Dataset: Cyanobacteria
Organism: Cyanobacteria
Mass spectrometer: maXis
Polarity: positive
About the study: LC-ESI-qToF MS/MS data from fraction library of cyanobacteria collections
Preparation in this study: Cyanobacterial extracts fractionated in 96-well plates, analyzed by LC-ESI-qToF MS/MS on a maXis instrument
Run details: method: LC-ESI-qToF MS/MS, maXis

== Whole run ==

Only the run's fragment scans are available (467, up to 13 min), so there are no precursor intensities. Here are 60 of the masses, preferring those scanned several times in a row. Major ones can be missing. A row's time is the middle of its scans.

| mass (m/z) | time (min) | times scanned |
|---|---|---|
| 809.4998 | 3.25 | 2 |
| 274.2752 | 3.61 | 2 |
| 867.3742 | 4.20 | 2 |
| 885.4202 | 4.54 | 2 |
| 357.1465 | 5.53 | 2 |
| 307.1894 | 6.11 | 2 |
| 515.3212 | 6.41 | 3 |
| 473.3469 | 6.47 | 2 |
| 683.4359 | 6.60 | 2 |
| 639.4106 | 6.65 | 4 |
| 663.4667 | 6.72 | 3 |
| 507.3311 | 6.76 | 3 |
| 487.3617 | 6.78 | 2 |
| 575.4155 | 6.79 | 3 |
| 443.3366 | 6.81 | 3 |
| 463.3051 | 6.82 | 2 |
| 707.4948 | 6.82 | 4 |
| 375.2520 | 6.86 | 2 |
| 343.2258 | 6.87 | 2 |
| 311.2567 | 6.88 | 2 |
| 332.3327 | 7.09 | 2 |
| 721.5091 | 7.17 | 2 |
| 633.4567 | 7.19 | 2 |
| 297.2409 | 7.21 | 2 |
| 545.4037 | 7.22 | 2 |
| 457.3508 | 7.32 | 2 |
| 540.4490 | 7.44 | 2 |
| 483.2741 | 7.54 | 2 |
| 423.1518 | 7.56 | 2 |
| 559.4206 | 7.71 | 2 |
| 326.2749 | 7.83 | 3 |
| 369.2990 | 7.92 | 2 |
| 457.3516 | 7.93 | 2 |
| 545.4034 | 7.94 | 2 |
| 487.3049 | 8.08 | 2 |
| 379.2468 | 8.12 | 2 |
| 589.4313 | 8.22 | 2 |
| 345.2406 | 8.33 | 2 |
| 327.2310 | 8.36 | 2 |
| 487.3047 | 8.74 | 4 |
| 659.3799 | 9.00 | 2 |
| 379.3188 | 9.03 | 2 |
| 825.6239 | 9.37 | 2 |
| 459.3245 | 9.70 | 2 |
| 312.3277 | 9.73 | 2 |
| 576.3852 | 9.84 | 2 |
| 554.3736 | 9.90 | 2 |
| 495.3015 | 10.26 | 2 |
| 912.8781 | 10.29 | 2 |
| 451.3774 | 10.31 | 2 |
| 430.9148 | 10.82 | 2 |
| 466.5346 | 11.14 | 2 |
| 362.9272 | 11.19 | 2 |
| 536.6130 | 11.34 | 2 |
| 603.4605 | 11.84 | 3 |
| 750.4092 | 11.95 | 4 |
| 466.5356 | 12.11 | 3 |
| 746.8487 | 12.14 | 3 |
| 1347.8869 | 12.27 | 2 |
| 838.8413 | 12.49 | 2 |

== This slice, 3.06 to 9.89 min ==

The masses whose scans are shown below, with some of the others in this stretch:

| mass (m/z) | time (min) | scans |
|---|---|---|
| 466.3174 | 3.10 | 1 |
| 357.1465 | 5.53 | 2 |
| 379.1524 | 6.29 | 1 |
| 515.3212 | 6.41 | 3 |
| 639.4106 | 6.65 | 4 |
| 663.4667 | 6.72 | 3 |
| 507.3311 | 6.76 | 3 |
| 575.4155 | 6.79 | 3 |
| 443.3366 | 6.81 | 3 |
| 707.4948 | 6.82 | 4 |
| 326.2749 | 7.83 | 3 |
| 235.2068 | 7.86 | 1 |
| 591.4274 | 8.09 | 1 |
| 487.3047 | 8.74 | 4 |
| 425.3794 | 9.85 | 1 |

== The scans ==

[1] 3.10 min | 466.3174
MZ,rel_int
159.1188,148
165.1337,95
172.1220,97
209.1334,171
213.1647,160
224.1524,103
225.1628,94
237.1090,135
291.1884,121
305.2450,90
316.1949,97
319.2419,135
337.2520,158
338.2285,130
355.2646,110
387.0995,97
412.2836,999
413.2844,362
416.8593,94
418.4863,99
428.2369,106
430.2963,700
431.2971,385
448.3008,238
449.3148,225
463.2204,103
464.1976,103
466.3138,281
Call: Ion formula C26H44NO6+; adduct and structure open. Class: Steroids and steroid derivatives.
Annotated peaks: 209.1334 = C16H17+; 213.1647 = C16H21+; 225.1628 = C17H21+; 305.2450 = C20H33O2+; 319.2419 = C24H31+; 337.2520 = C24H33O+; 338.2285 = C19H32NO4+; 355.2646 = C24H35O2+; 412.2836 = C26H38NO3+ (loss of 3 H2O); 430.2963 = C26H40NO4+ (loss of 2 H2O); 448.3008 = C26H42NO5+ (loss of H2O); 466.3138 = precursor

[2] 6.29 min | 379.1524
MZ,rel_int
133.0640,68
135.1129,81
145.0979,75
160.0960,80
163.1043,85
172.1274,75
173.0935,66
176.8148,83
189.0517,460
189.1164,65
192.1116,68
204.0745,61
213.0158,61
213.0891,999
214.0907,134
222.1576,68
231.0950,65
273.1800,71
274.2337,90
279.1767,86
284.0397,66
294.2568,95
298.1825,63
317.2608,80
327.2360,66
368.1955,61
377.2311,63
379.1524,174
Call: Ion formula probably C21H24NaO5+.
Annotated peaks: 173.0935 = C10H14NaO+; 189.0517 = C9H10NaO3+; 379.1524 = precursor

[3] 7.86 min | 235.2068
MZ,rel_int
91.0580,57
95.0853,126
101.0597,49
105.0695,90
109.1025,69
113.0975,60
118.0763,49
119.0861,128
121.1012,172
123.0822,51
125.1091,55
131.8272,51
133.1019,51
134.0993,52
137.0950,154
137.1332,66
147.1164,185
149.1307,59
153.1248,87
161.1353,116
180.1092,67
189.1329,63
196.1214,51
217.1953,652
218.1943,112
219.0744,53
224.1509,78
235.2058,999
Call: Ion formula C16H27O+; adduct and structure open.
Annotated peaks: 95.0853 = C7H11+; 105.0695 = C8H9+; 109.1025 = C8H13+; 113.0975 = C7H13O+; 119.0861 = C9H11+; 121.1012 = C9H13+; 123.0822 = C8H11O+; 133.1019 = C10H13+; 137.0950 = C9H13O+ (loss of C7H14); 137.1332 = C10H17+ (loss of C6H10O); 147.1164 = C11H15+ (loss of C5H12O); 149.1307 = C11H17+ (loss of C5H10O); 217.1953 = C16H25+ (loss of H2O); 235.2058 = precursor

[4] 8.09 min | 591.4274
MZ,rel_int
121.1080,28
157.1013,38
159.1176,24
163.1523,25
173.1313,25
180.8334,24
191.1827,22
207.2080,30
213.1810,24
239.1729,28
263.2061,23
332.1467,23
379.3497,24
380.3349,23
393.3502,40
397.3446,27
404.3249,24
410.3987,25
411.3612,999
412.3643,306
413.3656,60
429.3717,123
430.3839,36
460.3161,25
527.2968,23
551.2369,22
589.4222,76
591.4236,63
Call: Likely formula C35H58O7 ([M+H]+, ion C35H59O7+).
Annotated peaks: 411.3612 = C29H47O+; 429.3717 = C29H49O2+; 591.4236 = precursor
Structure candidates for C35H58O7 [M+H]+, most likely first: CCC(CCC(C)C1CCC2C3C(=O)C=C4CC(OC5OC(CO)C(O)C(O)C5O)CCC4(C)C3CCC12C)C(C)C, p=0.47; not listed, p=0.53

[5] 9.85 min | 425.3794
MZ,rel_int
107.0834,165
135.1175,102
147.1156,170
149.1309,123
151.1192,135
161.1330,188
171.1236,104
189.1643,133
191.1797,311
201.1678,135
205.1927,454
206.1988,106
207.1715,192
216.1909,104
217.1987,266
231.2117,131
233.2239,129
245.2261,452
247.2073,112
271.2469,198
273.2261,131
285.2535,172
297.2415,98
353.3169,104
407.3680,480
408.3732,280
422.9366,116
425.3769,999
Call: Ion formula C30H49O+; adduct and structure open.
Annotated peaks: 135.1175 = C10H15+; 147.1156 = C11H15+; 149.1309 = C11H17+; 161.1330 = C12H17+; 189.1643 = C14H21+; 191.1797 = C14H23+; 205.1927 = C15H25+; 231.2117 = C17H27+; 233.2239 = C17H29+; 245.2261 = C18H29+; 247.2073 = C17H27O+; 353.3169 = C26H41+ (loss of C4H8O); 407.3680 = C30H47+ (loss of H2O); 425.3769 = precursor

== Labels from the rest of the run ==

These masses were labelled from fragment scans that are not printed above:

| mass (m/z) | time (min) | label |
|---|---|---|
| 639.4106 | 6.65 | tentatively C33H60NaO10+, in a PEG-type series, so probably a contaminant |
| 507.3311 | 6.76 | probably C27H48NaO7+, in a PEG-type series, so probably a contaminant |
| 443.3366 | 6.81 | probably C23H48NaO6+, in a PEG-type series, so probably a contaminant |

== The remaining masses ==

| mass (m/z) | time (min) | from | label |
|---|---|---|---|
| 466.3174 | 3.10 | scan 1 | C26H44NO6+ |
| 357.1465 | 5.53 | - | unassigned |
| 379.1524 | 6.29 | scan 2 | tentatively C21H24NaO5+ |
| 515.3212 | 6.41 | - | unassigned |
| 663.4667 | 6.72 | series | probably a PEG-type polymer or detergent, in a series 44.026 Da apart in neutral mass |
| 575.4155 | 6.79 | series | probably a PEG-type polymer or detergent, in a series 44.026 Da apart in neutral mass |
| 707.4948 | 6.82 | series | probably a PEG-type polymer or detergent, in a series 44.026 Da apart in neutral mass |
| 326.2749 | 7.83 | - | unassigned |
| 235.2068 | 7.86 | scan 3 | C16H27O+ |
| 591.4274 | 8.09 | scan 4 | probably C35H58O7 [M+H]+ |
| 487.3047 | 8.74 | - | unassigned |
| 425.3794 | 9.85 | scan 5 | C30H49O+ |